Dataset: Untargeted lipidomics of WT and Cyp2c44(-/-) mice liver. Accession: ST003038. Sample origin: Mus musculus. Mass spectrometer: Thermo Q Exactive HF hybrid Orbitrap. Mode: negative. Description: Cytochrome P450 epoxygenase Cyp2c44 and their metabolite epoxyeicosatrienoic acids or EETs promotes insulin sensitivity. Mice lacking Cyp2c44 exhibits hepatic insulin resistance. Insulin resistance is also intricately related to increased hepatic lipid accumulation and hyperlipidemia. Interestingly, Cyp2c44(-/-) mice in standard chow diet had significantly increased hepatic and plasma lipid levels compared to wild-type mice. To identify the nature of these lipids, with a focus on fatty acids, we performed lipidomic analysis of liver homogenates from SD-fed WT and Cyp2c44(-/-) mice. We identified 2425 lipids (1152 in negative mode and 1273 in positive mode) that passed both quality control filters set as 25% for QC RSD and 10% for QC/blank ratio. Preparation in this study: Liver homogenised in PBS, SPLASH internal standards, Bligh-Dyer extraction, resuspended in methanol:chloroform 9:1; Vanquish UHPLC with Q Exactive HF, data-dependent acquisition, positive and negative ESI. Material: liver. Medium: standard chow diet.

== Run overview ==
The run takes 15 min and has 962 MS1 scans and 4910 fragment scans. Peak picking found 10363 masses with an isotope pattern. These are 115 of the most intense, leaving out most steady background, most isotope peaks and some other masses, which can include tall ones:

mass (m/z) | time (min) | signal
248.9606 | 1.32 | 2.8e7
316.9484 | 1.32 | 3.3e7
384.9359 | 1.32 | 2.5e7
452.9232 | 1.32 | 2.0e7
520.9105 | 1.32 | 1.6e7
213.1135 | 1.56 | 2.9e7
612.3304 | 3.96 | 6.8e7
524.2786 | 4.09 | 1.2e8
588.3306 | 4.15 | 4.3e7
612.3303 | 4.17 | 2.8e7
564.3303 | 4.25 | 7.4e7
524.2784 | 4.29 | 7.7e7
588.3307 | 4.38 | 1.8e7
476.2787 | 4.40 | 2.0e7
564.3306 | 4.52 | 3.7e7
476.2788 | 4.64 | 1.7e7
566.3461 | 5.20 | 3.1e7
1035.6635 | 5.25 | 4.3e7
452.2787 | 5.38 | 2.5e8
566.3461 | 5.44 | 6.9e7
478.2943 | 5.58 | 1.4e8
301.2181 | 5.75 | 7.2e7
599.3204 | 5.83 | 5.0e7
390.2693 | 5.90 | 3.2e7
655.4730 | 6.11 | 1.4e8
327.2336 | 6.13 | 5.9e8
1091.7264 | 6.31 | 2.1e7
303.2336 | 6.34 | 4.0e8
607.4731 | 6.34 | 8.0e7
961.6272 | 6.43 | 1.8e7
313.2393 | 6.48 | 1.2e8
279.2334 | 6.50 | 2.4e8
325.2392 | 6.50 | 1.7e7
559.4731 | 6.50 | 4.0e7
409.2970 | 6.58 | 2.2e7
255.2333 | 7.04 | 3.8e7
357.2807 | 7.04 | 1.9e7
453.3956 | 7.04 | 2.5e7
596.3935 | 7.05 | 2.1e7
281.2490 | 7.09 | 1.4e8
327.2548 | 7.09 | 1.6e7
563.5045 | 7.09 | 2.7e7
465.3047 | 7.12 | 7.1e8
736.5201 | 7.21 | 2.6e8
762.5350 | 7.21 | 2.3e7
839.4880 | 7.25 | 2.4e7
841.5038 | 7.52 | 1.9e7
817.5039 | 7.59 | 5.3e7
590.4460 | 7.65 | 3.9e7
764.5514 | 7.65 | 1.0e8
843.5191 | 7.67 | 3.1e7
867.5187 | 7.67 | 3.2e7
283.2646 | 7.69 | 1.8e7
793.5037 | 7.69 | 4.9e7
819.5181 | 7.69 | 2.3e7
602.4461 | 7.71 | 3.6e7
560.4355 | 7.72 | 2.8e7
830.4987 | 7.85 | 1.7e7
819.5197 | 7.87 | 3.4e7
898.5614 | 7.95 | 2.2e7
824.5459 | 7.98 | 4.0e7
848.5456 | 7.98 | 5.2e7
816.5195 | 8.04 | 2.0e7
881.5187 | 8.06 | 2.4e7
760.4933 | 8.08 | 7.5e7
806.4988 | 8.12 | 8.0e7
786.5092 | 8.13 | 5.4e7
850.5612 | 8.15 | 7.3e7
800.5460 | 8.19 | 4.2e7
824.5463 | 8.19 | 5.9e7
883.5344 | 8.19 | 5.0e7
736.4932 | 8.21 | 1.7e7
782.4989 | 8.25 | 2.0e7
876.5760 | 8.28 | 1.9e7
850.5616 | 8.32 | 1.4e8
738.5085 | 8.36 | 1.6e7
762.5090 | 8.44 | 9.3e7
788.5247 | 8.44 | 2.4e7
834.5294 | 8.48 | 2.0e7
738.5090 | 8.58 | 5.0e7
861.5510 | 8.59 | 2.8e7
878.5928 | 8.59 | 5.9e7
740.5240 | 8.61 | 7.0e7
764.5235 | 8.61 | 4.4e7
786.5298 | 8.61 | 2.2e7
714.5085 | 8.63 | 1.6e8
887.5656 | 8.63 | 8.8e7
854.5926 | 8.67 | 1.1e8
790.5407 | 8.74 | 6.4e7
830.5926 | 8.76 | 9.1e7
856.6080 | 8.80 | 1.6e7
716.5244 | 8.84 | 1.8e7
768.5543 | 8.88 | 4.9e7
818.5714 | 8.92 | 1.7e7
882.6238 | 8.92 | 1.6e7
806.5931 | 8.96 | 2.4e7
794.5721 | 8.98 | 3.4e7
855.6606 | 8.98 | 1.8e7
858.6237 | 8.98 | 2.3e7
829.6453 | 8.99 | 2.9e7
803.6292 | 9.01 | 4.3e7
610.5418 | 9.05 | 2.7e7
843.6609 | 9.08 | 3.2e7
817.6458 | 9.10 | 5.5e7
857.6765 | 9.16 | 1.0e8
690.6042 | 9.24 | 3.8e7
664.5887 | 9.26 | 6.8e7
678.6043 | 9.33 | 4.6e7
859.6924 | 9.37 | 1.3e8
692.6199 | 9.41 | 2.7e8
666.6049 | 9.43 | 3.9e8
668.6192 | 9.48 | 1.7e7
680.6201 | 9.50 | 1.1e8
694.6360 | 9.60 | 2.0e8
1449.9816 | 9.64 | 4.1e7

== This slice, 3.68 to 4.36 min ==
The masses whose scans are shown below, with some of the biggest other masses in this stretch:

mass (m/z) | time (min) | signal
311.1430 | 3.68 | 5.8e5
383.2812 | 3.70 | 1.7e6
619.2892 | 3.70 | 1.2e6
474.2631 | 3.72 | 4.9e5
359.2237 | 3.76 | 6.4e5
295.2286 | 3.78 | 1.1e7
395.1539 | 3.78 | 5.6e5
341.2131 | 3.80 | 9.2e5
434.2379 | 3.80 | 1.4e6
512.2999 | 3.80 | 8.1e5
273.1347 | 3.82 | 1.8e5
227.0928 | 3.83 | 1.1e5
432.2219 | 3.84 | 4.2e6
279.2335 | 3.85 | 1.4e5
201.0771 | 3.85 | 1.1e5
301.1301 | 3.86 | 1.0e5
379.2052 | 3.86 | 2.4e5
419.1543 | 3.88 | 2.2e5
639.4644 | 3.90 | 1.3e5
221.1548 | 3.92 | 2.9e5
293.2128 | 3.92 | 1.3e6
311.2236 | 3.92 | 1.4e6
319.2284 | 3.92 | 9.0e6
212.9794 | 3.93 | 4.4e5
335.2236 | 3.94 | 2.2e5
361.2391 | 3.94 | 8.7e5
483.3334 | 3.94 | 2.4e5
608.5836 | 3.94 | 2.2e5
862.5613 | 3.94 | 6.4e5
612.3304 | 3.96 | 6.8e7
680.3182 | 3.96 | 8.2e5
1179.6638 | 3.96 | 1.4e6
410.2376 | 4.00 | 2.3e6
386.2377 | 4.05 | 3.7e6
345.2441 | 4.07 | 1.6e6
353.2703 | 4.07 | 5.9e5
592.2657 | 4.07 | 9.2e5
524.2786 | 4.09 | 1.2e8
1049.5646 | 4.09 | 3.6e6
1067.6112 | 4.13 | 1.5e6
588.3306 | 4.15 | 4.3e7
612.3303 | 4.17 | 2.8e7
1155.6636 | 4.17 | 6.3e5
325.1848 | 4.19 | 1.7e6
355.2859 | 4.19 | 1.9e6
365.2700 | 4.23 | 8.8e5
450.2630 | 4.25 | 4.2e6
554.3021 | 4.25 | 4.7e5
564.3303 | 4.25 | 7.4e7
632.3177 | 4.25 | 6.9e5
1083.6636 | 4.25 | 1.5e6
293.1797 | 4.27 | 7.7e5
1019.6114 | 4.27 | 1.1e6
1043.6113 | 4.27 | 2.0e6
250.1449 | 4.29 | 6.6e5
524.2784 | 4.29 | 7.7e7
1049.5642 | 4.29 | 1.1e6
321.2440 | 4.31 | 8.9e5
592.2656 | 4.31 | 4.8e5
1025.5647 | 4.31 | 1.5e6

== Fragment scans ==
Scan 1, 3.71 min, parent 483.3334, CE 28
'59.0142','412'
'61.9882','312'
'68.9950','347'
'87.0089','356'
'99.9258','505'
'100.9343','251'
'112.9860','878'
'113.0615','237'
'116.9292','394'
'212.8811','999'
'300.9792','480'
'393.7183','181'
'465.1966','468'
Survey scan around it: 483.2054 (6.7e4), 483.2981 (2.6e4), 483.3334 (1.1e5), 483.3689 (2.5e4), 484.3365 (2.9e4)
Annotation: Tentative composition C27H47O7-. This scan alone may not settle the call. Much of the strong signal is not assigned to this ion. The spectrum may be mixed.

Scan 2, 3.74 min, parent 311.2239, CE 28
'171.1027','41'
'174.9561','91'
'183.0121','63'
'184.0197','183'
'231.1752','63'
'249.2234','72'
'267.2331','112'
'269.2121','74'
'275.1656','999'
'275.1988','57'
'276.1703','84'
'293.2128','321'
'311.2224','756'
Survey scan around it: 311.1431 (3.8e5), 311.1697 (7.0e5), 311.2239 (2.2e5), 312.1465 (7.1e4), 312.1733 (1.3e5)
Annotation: The ion is C18H31O4-. The spectrum may be mixed.

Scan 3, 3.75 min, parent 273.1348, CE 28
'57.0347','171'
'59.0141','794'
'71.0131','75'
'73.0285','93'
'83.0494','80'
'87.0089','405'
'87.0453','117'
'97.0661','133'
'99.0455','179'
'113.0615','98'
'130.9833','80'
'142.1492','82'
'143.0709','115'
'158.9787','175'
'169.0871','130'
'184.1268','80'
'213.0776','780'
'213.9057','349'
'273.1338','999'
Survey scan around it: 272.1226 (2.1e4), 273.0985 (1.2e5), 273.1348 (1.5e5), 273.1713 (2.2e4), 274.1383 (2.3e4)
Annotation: Tentative composition C13H21O6-. (p = 0.51) The spectrum may be mixed.
Peak assignments: 273.1338 C13H21O6- (precursor) | 213.0776 C10H13O5- | 169.0871 C9H13O3- | 143.0709 C7H11O3- | 113.0615 C6H9O2- | 99.0455 C5H7O2- | 97.0661 C6H9O- | 87.0453 C4H7O2- | 87.0089 C3H3O3- | 71.0131 C3H3O2- | 59.0141 C2H3O2- | 57.0347 C3H5O-

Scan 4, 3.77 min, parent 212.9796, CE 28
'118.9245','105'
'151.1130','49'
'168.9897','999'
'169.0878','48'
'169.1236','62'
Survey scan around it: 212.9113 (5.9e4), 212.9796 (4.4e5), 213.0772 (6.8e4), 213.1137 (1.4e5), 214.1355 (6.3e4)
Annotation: Likely PFBA, O=C(O)C(F)(F)C(F)(F)C(F)(F)F or a close isomer (C4HF7O2, [M-H]-). (p = 0.84). Likely class: Alkyl halides.
Peak assignments: 168.9897 C3F7-
Possible structures for C4HF7O2 [M-H]- (probability): PFBA, O=C(O)C(F)(F)C(F)(F)C(F)(F)F: 0.48 | none of these: 0.52

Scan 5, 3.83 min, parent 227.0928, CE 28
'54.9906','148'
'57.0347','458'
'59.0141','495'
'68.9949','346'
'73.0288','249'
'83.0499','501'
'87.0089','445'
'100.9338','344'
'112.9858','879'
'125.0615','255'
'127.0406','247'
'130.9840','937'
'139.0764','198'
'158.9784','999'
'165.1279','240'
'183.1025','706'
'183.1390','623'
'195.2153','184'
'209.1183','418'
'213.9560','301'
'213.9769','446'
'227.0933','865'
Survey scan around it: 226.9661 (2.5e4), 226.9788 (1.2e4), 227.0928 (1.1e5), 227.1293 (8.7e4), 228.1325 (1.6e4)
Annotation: Tentative composition C11H15O5-. The spectrum may be mixed.

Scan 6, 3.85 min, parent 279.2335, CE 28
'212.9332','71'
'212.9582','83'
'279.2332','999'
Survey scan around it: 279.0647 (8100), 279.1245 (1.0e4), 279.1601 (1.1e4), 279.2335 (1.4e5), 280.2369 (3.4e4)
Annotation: The ion is C18H31O2-. This scan alone may not settle the call.

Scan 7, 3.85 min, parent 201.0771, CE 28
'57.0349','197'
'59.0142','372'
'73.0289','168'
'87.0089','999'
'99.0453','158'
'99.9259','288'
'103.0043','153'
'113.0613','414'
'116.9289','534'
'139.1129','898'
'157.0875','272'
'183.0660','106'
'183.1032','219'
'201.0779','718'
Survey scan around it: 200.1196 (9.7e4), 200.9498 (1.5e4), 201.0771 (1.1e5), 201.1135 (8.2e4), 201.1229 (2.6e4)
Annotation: Tentative composition C9H13O5-. This scan alone may not settle the call. (p = 0.83) The spectrum may be mixed.
Peak assignments: 201.0779 C9H13O5- (precursor) | 183.0660 C9H11O4- | 157.0875 C8H13O3- | 113.0613 C6H9O2- | 103.0043 C3H3O4- | 99.0453 C5H7O2- | 87.0089 C3H3O3- | 73.0289 C3H5O2- | 59.0142 C2H3O2- | 57.0349 C3H5O-

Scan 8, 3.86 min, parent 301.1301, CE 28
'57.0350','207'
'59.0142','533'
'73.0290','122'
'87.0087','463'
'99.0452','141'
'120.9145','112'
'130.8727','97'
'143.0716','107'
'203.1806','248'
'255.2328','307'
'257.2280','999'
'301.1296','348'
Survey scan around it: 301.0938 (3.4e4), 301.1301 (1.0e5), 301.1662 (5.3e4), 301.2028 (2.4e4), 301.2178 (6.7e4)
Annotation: Tentative composition C14H21O7-. The call may need more than this one scan. The spectrum may be mixed.

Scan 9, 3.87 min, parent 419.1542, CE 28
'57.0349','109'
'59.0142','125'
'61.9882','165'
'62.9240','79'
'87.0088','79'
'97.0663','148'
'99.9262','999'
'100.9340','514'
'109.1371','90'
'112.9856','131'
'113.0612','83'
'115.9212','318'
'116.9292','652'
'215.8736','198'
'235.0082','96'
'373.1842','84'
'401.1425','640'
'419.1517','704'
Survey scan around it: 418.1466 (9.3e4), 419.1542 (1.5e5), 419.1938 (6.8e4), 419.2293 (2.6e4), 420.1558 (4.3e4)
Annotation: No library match. No formula scored well. Precursor loses H2O to 401.1425. Fragments with one fitting formula: 113.0612 C6H9O2-, 97.0663 C6H9O-, 87.0088 C3H3O3-, 59.0142 C2H3O2-, 57.0349 C3H5O-.

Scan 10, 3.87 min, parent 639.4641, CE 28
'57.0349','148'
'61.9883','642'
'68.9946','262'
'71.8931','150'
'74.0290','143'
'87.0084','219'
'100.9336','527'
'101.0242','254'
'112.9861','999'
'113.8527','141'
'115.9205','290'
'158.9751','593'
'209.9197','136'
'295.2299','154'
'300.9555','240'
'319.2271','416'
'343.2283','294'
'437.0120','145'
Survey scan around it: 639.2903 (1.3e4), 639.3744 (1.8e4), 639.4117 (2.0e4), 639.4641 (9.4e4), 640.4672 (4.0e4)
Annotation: The ion is C40H63O6-. Another ion of the same compound would help confirm this. Much of the strong signal is not assigned to this ion.

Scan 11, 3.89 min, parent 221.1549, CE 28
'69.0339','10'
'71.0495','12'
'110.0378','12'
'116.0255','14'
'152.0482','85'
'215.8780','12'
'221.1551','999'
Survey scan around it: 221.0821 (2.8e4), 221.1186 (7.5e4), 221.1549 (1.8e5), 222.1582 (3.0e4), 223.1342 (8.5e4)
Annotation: Tentative composition C14H21O2-. This scan alone may not settle the call.

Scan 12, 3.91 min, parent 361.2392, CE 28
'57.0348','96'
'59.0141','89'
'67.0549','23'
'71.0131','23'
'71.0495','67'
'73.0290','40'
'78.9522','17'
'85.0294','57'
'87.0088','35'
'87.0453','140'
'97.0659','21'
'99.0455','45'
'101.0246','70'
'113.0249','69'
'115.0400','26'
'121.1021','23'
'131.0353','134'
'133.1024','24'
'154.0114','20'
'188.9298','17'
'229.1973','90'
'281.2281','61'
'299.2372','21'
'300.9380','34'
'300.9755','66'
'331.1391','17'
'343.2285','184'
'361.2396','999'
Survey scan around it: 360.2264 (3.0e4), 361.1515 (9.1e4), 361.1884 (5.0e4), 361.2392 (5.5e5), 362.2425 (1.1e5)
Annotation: A weak lead: FA 22:5;O2, C22H34O4, [M-H]-. (p = 0.50).
Peak assignments: 361.2396 C22H33O4- (precursor) | 343.2285 C22H31O3- | 299.2372 C21H31O- | 281.2281 C21H29- | 229.1973 C17H25- | 133.1024 C10H13- | 131.0353 C5H7O4- | 121.1021 C9H13- | 115.0400 C5H7O3- | 113.0249 C5H5O3- | 101.0246 C4H5O3- | 99.0455 C5H7O2- | 97.0659 C6H9O- | 87.0453 C4H7O2- | 87.0088 C3H3O3- | 85.0294 C4H5O2- | 73.0290 C3H5O2- | 71.0495 C4H7O- | 71.0131 C3H3O2- | 67.0549 C5H7- | 59.0141 C2H3O2- | 57.0348 C3H5O-

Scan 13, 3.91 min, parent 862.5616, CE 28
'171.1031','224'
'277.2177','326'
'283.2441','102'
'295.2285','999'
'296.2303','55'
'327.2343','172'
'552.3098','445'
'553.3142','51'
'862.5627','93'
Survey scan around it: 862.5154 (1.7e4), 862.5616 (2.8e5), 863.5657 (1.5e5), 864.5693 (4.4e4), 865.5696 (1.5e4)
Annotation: Probably PC 40:7;O2, C48H82NO10P, as [M-H]-. (p = 0.89).
Peak assignments: 862.5627 C48H81NO10P- (precursor) | 552.3098 C29H47NO7P- | 327.2343 C22H31O2- | 295.2285 C18H31O3- | 283.2441 C21H31- | 277.2177 C18H29O2- | 171.1031 C9H15O3-

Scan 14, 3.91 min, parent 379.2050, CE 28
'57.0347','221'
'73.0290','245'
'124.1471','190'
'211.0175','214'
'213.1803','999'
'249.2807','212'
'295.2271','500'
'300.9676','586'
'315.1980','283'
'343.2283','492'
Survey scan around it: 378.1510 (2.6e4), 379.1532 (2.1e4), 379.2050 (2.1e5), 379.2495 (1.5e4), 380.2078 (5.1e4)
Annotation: Tentative composition C22H32ClO3-.

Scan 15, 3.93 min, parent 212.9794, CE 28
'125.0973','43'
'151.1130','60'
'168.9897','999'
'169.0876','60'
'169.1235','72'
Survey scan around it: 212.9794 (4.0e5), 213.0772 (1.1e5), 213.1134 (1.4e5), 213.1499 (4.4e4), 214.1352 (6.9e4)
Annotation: Likely PFBA, O=C(O)C(F)(F)C(F)(F)C(F)(F)F or a close isomer (C4HF7O2, [M-H]-). (p = 0.85). Likely class: Alkyl halides.
Peak assignments: 168.9897 C3F7-
Possible structures for C4HF7O2 [M-H]- (probability): PFBA, O=C(O)C(F)(F)C(F)(F)C(F)(F)F: 0.49 | none of these: 0.51

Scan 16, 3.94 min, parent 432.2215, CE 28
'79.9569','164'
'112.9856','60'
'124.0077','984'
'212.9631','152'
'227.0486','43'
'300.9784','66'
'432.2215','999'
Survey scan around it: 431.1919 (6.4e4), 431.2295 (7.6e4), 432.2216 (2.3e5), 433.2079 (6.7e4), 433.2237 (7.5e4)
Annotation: Tentative composition C22H35NNaO4S-. Another ion of the same compound would help confirm this. (p = 0.59).
Peak assignments: 432.2215 C22H35NNaO4S- (precursor) | 124.0077 C2H6NO3S- | 112.9856 C2H2NaO4-

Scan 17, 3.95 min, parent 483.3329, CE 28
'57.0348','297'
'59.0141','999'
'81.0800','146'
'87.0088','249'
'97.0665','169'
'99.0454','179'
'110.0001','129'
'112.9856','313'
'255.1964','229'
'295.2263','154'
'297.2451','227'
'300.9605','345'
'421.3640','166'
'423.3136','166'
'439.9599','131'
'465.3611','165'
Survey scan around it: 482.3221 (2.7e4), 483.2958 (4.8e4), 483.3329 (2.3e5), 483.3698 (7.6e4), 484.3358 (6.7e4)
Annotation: Tentative composition C27H47O7-. (p = 0.85).
Peak assignments: 423.3136 C25H43O5- | 297.2451 C18H33O3- | 255.1964 C15H27O3- | 99.0454 C5H7O2- | 97.0665 C6H9O- | 87.0088 C3H3O3- | 59.0141 C2H3O2- | 57.0348 C3H5O-

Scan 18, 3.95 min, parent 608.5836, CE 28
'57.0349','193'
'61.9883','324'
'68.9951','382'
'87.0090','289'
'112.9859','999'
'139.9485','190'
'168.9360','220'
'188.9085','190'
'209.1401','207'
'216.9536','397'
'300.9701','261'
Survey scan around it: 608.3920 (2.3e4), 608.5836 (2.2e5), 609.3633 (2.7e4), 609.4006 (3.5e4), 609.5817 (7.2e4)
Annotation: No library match. No formula scored well. Fragments with one fitting formula: 87.0090 C3H3O3-, 57.0349 C3H5O-.

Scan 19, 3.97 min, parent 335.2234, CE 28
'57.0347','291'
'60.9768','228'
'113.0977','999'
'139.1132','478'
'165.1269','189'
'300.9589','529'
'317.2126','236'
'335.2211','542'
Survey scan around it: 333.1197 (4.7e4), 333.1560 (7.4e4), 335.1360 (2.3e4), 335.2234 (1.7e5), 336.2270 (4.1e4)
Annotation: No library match. No formula scored well. Precursor loses H2O to 317.2126. Fragments with one fitting formula: 139.1132 C9H15O-, 113.0977 C7H13O-, 57.0347 C3H5O-.

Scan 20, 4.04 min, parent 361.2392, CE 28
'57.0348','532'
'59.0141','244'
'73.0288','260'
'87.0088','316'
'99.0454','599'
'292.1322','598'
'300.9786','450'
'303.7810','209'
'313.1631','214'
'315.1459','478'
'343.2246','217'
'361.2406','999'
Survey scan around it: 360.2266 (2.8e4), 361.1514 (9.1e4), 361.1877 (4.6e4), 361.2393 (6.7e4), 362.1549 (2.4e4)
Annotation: The ion is C22H33O4-. The spectrum may be mixed.

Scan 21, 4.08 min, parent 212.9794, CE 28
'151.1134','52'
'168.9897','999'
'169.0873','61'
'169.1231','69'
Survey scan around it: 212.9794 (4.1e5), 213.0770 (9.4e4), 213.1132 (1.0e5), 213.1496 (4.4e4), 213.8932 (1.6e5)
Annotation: Likely PFBA, O=C(O)C(F)(F)C(F)(F)C(F)(F)F or a close isomer (C4HF7O2, [M-H]-). (p = 0.85). Likely class: Alkyl halides.
Peak assignments: 168.9897 C3F7-
Possible structures for C4HF7O2 [M-H]- (probability): PFBA, O=C(O)C(F)(F)C(F)(F)C(F)(F)F: 0.49 | none of these: 0.51

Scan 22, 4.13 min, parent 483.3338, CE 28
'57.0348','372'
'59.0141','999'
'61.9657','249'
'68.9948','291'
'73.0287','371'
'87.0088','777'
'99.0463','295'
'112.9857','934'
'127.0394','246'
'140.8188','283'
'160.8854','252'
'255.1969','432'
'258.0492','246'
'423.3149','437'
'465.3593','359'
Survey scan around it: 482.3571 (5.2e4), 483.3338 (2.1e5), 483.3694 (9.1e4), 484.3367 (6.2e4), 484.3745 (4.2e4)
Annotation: Tentative composition C27H47O7-. This scan alone may not settle the call.

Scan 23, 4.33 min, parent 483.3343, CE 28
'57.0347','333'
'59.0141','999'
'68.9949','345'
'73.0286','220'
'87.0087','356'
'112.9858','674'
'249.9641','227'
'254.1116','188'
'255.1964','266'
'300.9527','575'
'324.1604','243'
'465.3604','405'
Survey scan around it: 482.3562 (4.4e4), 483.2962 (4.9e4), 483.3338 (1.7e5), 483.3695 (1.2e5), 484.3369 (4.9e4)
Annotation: Tentative composition C27H47O7-. This scan alone may not settle the call. The spectrum may be mixed.

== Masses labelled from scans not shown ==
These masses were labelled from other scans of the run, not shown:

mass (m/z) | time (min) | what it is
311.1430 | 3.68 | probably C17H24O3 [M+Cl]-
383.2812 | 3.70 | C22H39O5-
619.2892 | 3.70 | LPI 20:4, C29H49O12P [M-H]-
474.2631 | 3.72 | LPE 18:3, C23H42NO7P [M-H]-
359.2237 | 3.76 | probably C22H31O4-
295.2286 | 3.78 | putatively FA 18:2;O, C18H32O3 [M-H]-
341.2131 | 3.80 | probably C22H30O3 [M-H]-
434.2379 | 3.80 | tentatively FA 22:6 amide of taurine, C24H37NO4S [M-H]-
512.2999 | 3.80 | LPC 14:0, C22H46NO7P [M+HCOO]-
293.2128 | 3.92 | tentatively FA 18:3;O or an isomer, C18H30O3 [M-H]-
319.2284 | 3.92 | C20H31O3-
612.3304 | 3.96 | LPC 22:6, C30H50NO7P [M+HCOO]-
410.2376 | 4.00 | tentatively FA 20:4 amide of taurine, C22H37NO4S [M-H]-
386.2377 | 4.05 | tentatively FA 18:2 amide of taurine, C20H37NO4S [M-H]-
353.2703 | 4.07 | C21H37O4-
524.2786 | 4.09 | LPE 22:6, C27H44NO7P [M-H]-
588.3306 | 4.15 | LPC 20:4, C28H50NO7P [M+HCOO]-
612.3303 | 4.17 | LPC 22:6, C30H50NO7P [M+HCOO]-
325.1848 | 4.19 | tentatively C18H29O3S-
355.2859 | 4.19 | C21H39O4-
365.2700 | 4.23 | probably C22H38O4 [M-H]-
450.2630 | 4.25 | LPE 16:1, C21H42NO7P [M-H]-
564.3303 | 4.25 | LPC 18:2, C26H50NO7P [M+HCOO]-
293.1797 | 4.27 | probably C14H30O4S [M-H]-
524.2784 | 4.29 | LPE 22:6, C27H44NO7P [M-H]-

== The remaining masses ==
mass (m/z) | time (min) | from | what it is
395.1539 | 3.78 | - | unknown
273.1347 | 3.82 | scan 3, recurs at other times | tentatively C13H21O6- (the spectrum may be mixed) (perhaps background, or a peak's tail)
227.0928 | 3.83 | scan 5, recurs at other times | tentatively C11H15O5- (the spectrum may be mixed) (perhaps background, or a peak's tail)
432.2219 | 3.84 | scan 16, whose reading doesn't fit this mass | unknown
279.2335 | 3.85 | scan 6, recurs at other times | probably C18H31O2- (perhaps background, or a peak's tail)
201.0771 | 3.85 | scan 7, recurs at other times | tentatively C9H13O5- (the spectrum may be mixed) (perhaps background, or a peak's tail)
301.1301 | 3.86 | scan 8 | tentatively C14H21O7- (the spectrum may be mixed)
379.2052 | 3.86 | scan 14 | tentatively C22H32ClO3-
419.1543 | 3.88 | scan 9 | unknown
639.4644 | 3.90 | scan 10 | probably C40H63O6- (the spectrum may be mixed)
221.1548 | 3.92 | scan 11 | tentatively C14H21O2-
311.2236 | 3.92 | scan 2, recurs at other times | probably C18H31O4- (the spectrum may be mixed) (perhaps background, or a peak's tail)
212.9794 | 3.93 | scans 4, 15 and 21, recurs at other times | likely PFBA or an isomer, C4HF7O2 [M-H]-, usually a lab contaminant (perhaps background, or a peak's tail)
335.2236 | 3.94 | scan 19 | unknown
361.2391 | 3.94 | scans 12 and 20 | tentatively FA 22:5;O2, C22H34O4 [M-H]-
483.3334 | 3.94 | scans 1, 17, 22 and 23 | tentatively C27H47O7- (the spectrum may be mixed)
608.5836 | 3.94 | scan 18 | unknown
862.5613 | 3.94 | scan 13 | likely PC 40:7;O2, C48H82NO10P [M-H]-
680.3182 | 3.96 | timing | probably [M+HCOO+HCOONa]- of the molecule that gives 612.3304 (LPC 22:6)
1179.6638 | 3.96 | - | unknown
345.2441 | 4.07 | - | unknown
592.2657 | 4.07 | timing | probably [M-H+HCOONa]- of the molecule that gives 524.2786 (LPE 22:6)
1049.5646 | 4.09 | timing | probably [2M-H]- of the molecule that gives 524.2786 (LPE 22:6)
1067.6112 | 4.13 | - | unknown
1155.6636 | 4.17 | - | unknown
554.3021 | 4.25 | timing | probably [M+Cl]- of the molecule that gives 564.3303 (LPC 18:2)
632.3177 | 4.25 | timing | probably [M+HCOO+HCOONa]- of the molecule that gives 564.3303 (LPC 18:2)
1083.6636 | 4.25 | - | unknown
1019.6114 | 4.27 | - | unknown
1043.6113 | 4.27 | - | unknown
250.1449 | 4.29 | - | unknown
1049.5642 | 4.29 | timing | probably [2M-H]- of the molecule that gives 524.2784 (LPE 22:6)
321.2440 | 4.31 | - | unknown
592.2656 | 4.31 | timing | probably [M-H+HCOONa]- of the molecule that gives 524.2784 (LPE 22:6)
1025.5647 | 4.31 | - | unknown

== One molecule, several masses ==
- At 3.96 min, 2 masses probably come from one molecule, LPC 22:6 (C30H50NO7P): 612.3304 [M+HCOO]- and 680.3182 [M+HCOO+HCOONa]-.
- At 4.09 min, 3 masses probably come from one molecule, LPE 22:6 (C27H44NO7P): 524.2786 [M-H]-, 592.2657 [M-H+HCOONa]- and 1049.5646 [2M-H]-.
- At 4.25 min, 3 masses probably come from one molecule, LPC 18:2 (C26H50NO7P): 564.3303 [M+HCOO]-, 554.3021 [M+Cl]- and 632.3177 [M+HCOO+HCOONa]-.
- At 4.29 min, 3 masses probably come from one molecule, LPE 22:6 (C27H44NO7P): 524.2784 [M-H]-, 592.2656 [M-H+HCOONa]- and 1049.5642 [2M-H]-.